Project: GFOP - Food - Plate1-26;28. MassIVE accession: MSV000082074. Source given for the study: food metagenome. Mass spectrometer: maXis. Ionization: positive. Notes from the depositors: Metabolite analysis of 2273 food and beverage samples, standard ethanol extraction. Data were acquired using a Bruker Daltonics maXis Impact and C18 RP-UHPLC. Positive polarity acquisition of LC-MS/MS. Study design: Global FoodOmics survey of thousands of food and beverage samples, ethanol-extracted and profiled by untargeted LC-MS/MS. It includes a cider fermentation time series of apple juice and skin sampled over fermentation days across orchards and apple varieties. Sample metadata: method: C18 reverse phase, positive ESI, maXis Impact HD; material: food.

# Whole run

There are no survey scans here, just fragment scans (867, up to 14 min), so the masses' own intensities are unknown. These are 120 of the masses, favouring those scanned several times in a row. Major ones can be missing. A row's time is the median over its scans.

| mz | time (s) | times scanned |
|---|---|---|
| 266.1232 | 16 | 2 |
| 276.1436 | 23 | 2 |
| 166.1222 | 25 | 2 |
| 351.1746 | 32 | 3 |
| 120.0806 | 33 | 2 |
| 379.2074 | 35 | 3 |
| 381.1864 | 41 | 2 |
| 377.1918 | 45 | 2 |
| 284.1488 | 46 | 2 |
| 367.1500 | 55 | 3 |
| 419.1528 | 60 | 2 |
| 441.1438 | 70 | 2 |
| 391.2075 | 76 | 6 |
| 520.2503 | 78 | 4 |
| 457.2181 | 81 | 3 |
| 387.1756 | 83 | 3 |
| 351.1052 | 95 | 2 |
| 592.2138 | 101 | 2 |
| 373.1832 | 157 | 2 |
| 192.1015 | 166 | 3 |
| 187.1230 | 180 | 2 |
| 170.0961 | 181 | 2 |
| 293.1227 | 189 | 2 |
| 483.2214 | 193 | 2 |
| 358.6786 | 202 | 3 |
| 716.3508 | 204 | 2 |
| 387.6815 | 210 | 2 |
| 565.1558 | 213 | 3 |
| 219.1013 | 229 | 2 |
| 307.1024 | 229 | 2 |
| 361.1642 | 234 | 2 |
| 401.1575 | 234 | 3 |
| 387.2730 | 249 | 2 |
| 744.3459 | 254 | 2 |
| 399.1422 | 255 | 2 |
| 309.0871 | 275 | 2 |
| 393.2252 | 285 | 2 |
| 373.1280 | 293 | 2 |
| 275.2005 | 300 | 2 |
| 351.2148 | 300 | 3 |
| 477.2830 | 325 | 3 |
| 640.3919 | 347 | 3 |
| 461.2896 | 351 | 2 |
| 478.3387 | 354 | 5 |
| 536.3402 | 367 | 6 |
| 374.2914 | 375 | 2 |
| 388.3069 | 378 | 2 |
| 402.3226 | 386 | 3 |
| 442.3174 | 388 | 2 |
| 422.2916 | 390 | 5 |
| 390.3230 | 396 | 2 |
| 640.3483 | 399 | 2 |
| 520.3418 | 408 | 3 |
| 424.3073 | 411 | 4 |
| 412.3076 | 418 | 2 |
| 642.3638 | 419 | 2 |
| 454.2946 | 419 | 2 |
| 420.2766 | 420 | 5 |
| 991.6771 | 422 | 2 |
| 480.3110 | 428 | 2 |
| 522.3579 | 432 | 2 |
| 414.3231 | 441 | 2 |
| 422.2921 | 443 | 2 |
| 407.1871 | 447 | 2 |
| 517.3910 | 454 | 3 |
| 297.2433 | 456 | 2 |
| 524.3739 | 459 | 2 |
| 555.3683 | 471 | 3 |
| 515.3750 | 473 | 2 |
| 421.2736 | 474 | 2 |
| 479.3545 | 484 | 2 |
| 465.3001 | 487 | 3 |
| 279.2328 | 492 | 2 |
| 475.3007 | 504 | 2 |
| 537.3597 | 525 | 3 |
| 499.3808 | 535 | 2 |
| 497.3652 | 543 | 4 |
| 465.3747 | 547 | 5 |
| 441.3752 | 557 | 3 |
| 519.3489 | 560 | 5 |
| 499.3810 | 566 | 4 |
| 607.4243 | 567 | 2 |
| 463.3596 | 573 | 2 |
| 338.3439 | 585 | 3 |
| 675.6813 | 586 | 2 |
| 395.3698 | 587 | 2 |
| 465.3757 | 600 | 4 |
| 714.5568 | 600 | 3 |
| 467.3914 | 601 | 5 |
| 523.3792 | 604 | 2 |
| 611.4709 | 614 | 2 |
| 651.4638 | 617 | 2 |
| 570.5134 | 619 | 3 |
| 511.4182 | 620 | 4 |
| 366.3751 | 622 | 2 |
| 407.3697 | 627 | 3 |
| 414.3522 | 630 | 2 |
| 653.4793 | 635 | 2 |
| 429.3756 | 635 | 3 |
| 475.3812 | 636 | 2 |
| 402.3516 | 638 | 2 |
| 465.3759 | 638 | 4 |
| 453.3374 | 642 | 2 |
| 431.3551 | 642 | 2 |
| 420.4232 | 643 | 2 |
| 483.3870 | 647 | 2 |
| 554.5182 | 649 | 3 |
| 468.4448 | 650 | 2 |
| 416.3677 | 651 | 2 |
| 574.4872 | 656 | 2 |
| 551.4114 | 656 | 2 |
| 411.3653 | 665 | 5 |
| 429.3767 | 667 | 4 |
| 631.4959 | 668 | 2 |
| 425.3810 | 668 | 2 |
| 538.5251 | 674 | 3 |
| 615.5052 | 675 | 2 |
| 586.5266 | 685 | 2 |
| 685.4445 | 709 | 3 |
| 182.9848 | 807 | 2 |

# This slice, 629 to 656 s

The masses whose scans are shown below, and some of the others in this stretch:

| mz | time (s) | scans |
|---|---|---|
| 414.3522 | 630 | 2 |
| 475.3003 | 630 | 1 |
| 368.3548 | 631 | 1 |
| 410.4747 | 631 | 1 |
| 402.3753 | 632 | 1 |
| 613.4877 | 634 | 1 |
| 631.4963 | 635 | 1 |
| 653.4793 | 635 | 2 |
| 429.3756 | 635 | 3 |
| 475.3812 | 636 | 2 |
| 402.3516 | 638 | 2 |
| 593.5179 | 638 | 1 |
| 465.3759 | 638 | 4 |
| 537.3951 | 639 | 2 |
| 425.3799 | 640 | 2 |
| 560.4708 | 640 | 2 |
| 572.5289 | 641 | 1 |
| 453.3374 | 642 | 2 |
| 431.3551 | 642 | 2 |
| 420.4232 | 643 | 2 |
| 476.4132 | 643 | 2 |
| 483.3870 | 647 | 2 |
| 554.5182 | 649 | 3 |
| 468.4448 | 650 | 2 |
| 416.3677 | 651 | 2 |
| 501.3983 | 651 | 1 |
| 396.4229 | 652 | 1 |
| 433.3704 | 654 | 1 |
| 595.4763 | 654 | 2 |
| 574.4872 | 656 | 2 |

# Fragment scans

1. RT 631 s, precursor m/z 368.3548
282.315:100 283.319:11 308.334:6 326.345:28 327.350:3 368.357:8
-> Likely formula C23H45NO2 ([M+H]+, ion C23H46NO2+). (p = 0.74).
Annotated peaks:
  m/z 326.345 C21H44NO+
  m/z 308.334 C21H42N+
  m/z 282.315 C19H40N+

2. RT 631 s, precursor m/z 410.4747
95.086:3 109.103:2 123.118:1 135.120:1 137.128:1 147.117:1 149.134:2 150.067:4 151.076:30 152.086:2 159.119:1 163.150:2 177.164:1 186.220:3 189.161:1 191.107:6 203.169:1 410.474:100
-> Best ion formula, uncertain: C28H60N+. A better scan would help confirm this.

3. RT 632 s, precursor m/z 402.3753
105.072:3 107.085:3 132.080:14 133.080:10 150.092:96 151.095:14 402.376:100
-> Likely formula C27H47NO ([M+H]+, ion C27H48NO+). A better scan would help confirm this. (p = 0.71).
Structure candidates for C27H47NO [M+H]+, most likely first:
  N-octadecyl-3-phenylpropanamide, CCCCCCCCCCCCCCCCCCNC(=O)CCc1ccccc1 0.11
  CCCCCCCCCCCCCCCCCCNC(=O)c1ccc(CC)cc1 (in silico) 0.07
  none of these 0.82
Annotated peaks:
  m/z 402.376 precursor
  m/z 150.092 C9H12NO+
  m/z 132.080 C9H10N+

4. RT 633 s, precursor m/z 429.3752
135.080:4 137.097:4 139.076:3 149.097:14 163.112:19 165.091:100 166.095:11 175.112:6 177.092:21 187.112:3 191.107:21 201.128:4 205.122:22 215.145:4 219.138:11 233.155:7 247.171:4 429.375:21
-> The ion is C29H49O2+. (p = 0.91). Class: Prenol lipids. A better scan would help confirm this.
Annotated peaks:
  m/z 429.375 precursor
  m/z 247.171 C16H23O2+
  m/z 233.155 C15H21O2+
  m/z 219.138 C14H19O2+
  m/z 205.122 C13H17O2+
  m/z 191.107 C12H15O2+
  m/z 177.092 C11H13O2+
  m/z 175.112 C12H15O+
  m/z 165.091 C10H13O2+
  m/z 163.112 C11H15O+
  m/z 149.097 C10H13O+
  m/z 137.097 C9H13O+
  m/z 135.080 C9H11O+

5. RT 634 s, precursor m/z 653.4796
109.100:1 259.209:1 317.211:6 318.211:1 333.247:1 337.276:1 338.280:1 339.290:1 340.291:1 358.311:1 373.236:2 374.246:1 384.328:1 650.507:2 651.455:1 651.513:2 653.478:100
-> Best ion formula, uncertain: C41H65O6+. A better scan would help confirm this. (p = 0.70).
Annotated peaks:
  m/z 653.478 precursor
  m/z 373.236 C23H33O4+
  m/z 339.290 C21H39O3+
  m/z 337.276 C21H37O3+
  m/z 317.211 C20H29O3+
  m/z 109.100 C8H13+

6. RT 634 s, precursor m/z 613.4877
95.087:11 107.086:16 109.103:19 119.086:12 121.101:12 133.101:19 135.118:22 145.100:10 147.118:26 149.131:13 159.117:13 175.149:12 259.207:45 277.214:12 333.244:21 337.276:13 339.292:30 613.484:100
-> Best ion formula, uncertain: C39H65O5+.
Annotated peaks:
  m/z 339.292 C21H39O3+
  m/z 337.276 C21H37O3+
  m/z 333.244 C21H33O3+
  m/z 277.214 C18H29O2+
  m/z 259.207 C18H27O+
  m/z 175.149 C13H19+
  m/z 159.117 C12H15+
  m/z 149.131 C11H17+
  m/z 147.118 C11H15+
  m/z 145.100 C11H13+
  m/z 135.118 C10H15+
  m/z 133.101 C10H13+
  m/z 121.101 C9H13+
  m/z 119.086 C9H11+
  m/z 109.103 C8H13+
  m/z 107.086 C8H11+
  m/z 95.087 C7H11+

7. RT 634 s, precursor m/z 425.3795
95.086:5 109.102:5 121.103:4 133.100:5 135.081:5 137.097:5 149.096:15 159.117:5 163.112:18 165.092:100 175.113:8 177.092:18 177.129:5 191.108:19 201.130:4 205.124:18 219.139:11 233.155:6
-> Small ions: 159.117 C12H15+, 95.086 C7H11+.

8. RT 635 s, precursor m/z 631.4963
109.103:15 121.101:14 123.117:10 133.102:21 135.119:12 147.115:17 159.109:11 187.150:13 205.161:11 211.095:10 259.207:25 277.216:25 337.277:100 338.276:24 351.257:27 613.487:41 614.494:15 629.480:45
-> Best ion formula, uncertain: C39H67O6+.
Annotated peaks:
  m/z 613.487 C39H65O5+
  m/z 351.257 C21H35O4+
  m/z 337.277 C21H37O3+
  m/z 277.216 C18H29O2+
  m/z 259.207 C18H27O+
  m/z 211.095 C11H15O4+
  m/z 187.150 C14H19+
  m/z 133.102 C10H13+
  m/z 123.117 C9H15+
  m/z 121.101 C9H13+
  m/z 109.103 C8H13+

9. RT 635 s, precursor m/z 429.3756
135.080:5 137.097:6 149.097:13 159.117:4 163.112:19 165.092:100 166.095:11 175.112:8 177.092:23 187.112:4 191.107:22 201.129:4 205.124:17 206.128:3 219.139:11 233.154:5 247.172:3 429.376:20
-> The ion is C29H49O2+. A better scan would help confirm this. (p = 0.93).
Annotated peaks:
  m/z 429.376 precursor
  m/z 233.154 C15H21O2+
  m/z 219.139 C14H19O2+
  m/z 205.124 C13H17O2+
  m/z 201.129 C14H17O+
  m/z 191.107 C12H15O2+
  m/z 187.112 C13H15O+
  m/z 177.092 C11H13O2+
  m/z 175.112 C12H15O+
  m/z 165.092 C10H13O2+
  m/z 163.112 C11H15O+
  m/z 149.097 C10H13O+
  m/z 137.097 C9H13O+
  m/z 135.080 C9H11O+

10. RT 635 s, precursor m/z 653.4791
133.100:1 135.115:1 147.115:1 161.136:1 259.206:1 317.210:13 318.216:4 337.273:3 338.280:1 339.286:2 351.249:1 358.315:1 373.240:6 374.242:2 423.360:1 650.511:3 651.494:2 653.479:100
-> Best ion formula, uncertain: C39H66NaO6+.
Annotated peaks:
  m/z 653.479 precursor
  m/z 373.240 C23H33O4+

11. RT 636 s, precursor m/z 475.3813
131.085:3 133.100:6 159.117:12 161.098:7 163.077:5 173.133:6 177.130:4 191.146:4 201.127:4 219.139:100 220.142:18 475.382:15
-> The ion is C30H51O4+. (p = 0.96).
Annotated peaks:
  m/z 475.382 precursor
  m/z 219.139 C14H19O2+
  m/z 173.133 C13H17+
  m/z 163.077 C10H11O2+
  m/z 161.098 C11H13O+
  m/z 159.117 C12H15+
  m/z 133.100 C10H13+

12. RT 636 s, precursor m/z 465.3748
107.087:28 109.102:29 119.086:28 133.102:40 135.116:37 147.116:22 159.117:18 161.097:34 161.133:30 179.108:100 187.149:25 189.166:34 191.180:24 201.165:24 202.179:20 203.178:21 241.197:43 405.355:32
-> Best ion formula, uncertain: C32H49O2+. (p = 0.54).
Annotated peaks:
  m/z 405.355 C30H45+
  m/z 241.197 C18H25+
  m/z 203.178 C15H23+
  m/z 201.165 C15H21+
  m/z 191.180 C14H23+
  m/z 189.166 C14H21+
  m/z 187.149 C14H19+
  m/z 179.108 C11H15O2+
  m/z 161.133 C12H17+
  m/z 161.097 C11H13O+
  m/z 159.117 C12H15+
  m/z 147.116 C11H15+
  m/z 135.116 C10H15+
  m/z 133.102 C10H13+
  m/z 119.086 C9H11+
  m/z 109.102 C8H13+
  m/z 107.087 C8H11+

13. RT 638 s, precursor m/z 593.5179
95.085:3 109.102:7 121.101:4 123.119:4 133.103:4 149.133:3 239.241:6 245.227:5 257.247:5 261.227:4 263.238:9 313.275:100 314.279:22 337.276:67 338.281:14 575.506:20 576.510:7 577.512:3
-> Best ion formula, uncertain: C37H69O5+.
Annotated peaks:
  m/z 575.506 C37H67O4+
  m/z 337.276 C21H37O3+
  m/z 313.275 C19H37O3+
  m/z 263.238 C18H31O+
  m/z 257.247 C16H33O2+
  m/z 245.227 C18H29+
  m/z 109.102 C8H13+

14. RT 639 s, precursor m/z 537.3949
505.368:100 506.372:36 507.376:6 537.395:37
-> Best ion formula, uncertain: C33H54NaO4+. (p = 0.62).
Annotated peaks:
  m/z 537.395 precursor
  m/z 505.368 C32H50NaO3+

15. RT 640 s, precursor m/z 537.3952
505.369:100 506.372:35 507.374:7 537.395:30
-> Best ion formula, uncertain: C33H54NaO4+. (p = 0.62).
Annotated peaks:
  m/z 537.395 precursor
  m/z 505.369 C32H50NaO3+

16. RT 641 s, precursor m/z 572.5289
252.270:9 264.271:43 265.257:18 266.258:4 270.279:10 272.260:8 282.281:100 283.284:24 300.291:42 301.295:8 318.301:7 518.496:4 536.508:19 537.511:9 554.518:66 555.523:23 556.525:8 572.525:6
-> Likely formula C34H69NO5 ([M+H]+, ion C34H70NO5+). (p = 0.97).
Annotated peaks:
  m/z 572.525 precursor
  m/z 554.518 C34H68NO4+
  m/z 536.508 C34H66NO3+
  m/z 518.496 C34H64NO2+
  m/z 318.301 C18H40NO3+
  m/z 300.291 C18H38NO2+
  m/z 282.281 C18H36NO+
  m/z 272.260 C16H34NO2+
  m/z 270.279 C17H36NO+
  m/z 264.271 C18H34N+
  m/z 252.270 C17H34N+

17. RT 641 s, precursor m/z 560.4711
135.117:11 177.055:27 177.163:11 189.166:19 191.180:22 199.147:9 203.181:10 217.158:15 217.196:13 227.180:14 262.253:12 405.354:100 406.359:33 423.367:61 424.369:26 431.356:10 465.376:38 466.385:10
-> Not annotated.

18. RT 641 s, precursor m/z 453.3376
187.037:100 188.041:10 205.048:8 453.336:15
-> Best ion formula, uncertain: C28H46NaO3+. Another ion of the same compound would help confirm this. (p = 0.68)

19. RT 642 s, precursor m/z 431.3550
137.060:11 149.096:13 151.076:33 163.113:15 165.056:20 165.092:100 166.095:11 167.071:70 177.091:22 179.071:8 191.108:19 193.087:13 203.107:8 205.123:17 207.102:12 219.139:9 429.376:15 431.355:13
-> Best ion formula, uncertain: C28H47O3+. A better scan would help confirm this. (p = 0.70).
Structure candidates for C28H46O3 [M+H]+, most likely first:
  CC1=C(C)C2=C(CCC(C)(CCCC(C)CCCC(C)CCCC(C)C)O2)C(=O)C1=O 0.07
  CC(=CCC1=C(O)C(C)=C(C)C(=O)C1=O)CCCC(C)CCCC(C)CCCC(C)C 0.04
  Cc1c(O)cc2c(c1C)OC(C)(CCCC(C)CCCC(C)CCCC(C)C)CC2=O 0.03
  none of these 0.86
Annotated peaks:
  m/z 431.355 precursor
  m/z 219.139 C14H19O2+
  m/z 207.102 C12H15O3+
  m/z 205.123 C13H17O2+
  m/z 203.107 C13H15O2+
  m/z 193.087 C11H13O3+
  m/z 191.108 C12H15O2+
  m/z 179.071 C10H11O3+
  m/z 177.091 C11H13O2+
  m/z 167.071 C9H11O3+
  m/z 165.092 C10H13O2+
  m/z 165.056 C9H9O3+
  m/z 163.113 C11H15O+
  m/z 151.076 C9H11O2+
  m/z 149.096 C10H13O+
  m/z 137.060 C8H9O2+

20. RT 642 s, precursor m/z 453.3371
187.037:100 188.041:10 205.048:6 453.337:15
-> Best ion formula, uncertain: C28H46NaO3+. Another ion of the same compound would help confirm this. (p = 0.70)

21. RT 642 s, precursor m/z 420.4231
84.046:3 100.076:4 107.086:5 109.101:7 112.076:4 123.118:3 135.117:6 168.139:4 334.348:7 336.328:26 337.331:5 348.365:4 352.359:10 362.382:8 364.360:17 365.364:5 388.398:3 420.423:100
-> Neutral losses: CH4O to 388.398, C4H8 to 364.360, C5H8 to 352.359. Candidate ion formulas, none certain: C28H54NO+, score 0.86. Top candidate: [M+H]+ of C28H53NO. If C28H54NO+: fragments: 388.398 C27H50N+, 364.360 C24H46NO+, 362.382 C25H48N+, 352.359 C23H46NO+, 348.365 C24H46N+, 336.328 C22H42NO+, 334.348 C23H44N+, 168.139 C10H18NO+, 135.117 C10H15+, 123.118 C9H15+, 112.076 C6H10NO+, 109.101 C8H13+, 107.086 C8H11+, 100.076 C5H10NO+, 84.046 C4H6NO+.

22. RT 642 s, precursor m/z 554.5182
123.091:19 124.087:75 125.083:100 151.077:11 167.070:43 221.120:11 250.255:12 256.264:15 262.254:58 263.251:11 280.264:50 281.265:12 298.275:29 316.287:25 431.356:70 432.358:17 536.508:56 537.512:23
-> A weak lead: Cer 34:1;O3, C34H67NO4, [M+H]+. (p = 0.51).
Annotated peaks:
  m/z 536.508 C34H66NO3+
  m/z 316.287 C18H38NO3+
  m/z 298.275 C18H36NO2+
  m/z 280.264 C18H34NO+
  m/z 262.254 C18H32N+
  m/z 256.264 C16H34NO+
  m/z 250.255 C17H32N+
  m/z 167.070 C9H11O3+
  m/z 151.077 C9H11O2+

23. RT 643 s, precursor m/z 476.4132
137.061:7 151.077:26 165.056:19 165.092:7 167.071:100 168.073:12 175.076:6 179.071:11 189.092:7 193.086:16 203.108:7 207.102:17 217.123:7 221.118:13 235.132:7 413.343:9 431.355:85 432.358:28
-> Neutral losses: C2H7N to 431.355. Candidate ion formulas, none certain: C30H54NO3+, score 0.46; C27H58NO3S+, score 0.44.

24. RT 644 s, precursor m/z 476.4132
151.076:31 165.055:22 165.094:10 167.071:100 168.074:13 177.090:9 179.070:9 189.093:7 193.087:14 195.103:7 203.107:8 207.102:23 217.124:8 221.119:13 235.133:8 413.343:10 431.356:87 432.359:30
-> Neutral losses: C2H7N to 431.356. Candidate ion formulas, none certain: C27H58NO3S+, score 0.51; C30H54NO3+, score 0.49. Top candidate: [M+H]+ of C27H57NO3S. If C27H58NO3S+: assigned ions: 431.356 C25H51O3S+, 413.343 C25H49O2S+, 165.094 C7H17O2S+.

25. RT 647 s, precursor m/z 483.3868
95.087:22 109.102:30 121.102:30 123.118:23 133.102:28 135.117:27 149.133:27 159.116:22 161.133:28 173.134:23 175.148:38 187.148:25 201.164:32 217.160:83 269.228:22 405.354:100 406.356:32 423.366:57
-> Likely formula C32H50O3 ([M+H]+, ion C32H51O3+). (p = 0.82).
Annotated peaks:
  m/z 423.366 C30H47O+
  m/z 405.354 C30H45+
  m/z 269.228 C20H29+
  m/z 217.160 C15H21O+
  m/z 201.164 C15H21+
  m/z 187.148 C14H19+
  m/z 175.148 C13H19+
  m/z 173.134 C13H17+
  m/z 161.133 C12H17+
  m/z 159.116 C12H15+
  m/z 149.133 C11H17+
  m/z 135.117 C10H15+
  m/z 133.102 C10H13+
  m/z 123.118 C9H15+
  m/z 121.102 C9H13+
  m/z 109.102 C8H13+
  m/z 95.087 C7H11+

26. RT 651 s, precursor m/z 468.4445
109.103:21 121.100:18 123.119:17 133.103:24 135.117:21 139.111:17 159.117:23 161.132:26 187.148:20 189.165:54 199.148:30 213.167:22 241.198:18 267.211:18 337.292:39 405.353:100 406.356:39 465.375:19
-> Best ion formula, uncertain: C29H58NO3+. The call may need more than this one scan. (p = 0.71).
Annotated peaks:
  m/z 241.198 C18H25+
  m/z 199.148 C15H19+
  m/z 189.165 C14H21+
  m/z 187.148 C14H19+
  m/z 161.132 C12H17+
  m/z 159.117 C12H15+
  m/z 139.111 C9H15O+
  m/z 135.117 C10H15+
  m/z 133.103 C10H13+
  m/z 121.100 C9H13+
  m/z 109.103 C8H13+

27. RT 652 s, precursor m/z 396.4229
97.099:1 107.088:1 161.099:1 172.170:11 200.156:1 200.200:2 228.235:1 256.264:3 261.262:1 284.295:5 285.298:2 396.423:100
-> [M+H]+ of C26H53NO; a weak lead is N-octyloctadecanamide, CCCCCCCCCCCCCCCCCC(=O)NCCCCCCCC or something close to it. A better scan would help confirm this. (p = 0.50).
Structure candidates for C26H53NO [M+H]+, most likely first:
  N-octyloctadecanamide, CCCCCCCCCCCCCCCCCC(=O)NCCCCCCCC 0.30
  N-octadecyloctanamide, CCCCCCCCCCCCCCCCCCNC(=O)CCCCCCC 0.18
  16-methyl-N-octylheptadecanamide, CCCCCCCCNC(=O)CCCCCCCCCCCCCCC(C)C 0.07
  none of these 0.45
Annotated peaks:
  m/z 396.423 precursor
  m/z 284.295 C18H38NO+
  m/z 256.264 C16H34NO+
  m/z 228.235 C14H30NO+
  m/z 200.200 C12H26NO+
  m/z 172.170 C10H22NO+

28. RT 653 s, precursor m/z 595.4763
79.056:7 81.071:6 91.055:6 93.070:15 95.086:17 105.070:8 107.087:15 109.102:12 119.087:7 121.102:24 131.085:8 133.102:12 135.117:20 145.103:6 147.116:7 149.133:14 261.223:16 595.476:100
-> Lipid DG 36:6 (C39H64O5, [M+H-H2O]+), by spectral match.
Annotated peaks:
  m/z 595.476 precursor
  m/z 261.223 C18H29O+
  m/z 149.133 C11H17+
  m/z 147.116 C11H15+
  m/z 145.103 C11H13+
  m/z 135.117 C10H15+
  m/z 133.102 C10H13+
  m/z 131.085 C10H11+
  m/z 121.102 C9H13+
  m/z 119.087 C9H11+
  m/z 109.102 C8H13+
  m/z 107.087 C8H11+
  m/z 105.070 C8H9+
  m/z 95.086 C7H11+
  m/z 93.070 C7H9+
  m/z 91.055 C7H7+
  m/z 81.071 C6H9+
  m/z 79.056 C6H7+

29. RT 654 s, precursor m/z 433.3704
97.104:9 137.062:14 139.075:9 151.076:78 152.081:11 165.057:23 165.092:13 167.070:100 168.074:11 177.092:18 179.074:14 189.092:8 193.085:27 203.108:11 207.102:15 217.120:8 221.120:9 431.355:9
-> Best ion formula, uncertain: C28H49O3+. (p = 0.56).
Structure candidates for C28H48O3 [M+H]+, most likely first:
  Cc1c(C)c2c(c(O)c1O)CCC(C)(CCCC(C)CCCC(C)CCCC(C)C)O2 0.15
  COc1cc2c(c(C)c1O)OC(C)(CCCC(C)CCCC(C)CCCC(C)C)CC2 0.08
  none of these 0.77
Annotated peaks:
  m/z 221.120 C13H17O3+
  m/z 207.102 C12H15O3+
  m/z 203.108 C13H15O2+
  m/z 193.085 C11H13O3+
  m/z 189.092 C12H13O2+
  m/z 177.092 C11H13O2+
  m/z 167.070 C9H11O3+
  m/z 165.092 C10H13O2+
  m/z 151.076 C9H11O2+
  m/z 139.075 C8H11O2+

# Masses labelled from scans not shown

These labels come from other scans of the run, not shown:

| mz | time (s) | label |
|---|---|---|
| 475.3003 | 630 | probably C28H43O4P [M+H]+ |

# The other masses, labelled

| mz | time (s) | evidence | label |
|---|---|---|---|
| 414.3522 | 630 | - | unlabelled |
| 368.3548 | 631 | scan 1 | probably C23H45NO2 [M+H]+ |
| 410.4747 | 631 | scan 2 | tentatively C28H60N+ |
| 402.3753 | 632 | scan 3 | probably C27H47NO [M+H]+ |
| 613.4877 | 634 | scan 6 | tentatively C39H65O5+ |
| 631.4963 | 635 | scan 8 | tentatively C39H67O6+ |
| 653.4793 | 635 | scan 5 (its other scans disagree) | tentatively C41H65O6+ |
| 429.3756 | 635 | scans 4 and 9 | probably C29H49O2+ |
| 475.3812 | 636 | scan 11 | C30H51O4+ |
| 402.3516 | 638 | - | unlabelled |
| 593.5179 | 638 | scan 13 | tentatively C37H69O5+ |
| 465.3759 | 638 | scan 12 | tentatively C32H49O2+ |
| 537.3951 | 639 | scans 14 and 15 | tentatively C33H54NaO4+ |
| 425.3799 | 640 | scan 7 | unlabelled |
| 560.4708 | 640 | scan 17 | unlabelled |
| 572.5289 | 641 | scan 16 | probably C34H69NO5 [M+H]+ |
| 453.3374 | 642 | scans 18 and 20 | tentatively C28H46NaO3+ |
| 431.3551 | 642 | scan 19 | tentatively C28H47O3+ |
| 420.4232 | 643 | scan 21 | unlabelled |
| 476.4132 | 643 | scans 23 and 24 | unlabelled |
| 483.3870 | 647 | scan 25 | probably C32H50O3 [M+H]+ |
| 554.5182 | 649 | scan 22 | tentatively Cer 34:1;O3, C34H67NO4 [M+H]+ |
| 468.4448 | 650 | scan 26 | tentatively C29H58NO3+ |
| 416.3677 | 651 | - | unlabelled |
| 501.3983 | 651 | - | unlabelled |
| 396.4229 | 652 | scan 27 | tentatively N-octyloctadecanamide or an isomer, C26H53NO [M+H]+, usually a lab contaminant |
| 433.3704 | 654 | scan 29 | tentatively C28H49O3+ |
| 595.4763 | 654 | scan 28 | putatively DG 36:6, C39H64O5 [M+H-H2O]+ |
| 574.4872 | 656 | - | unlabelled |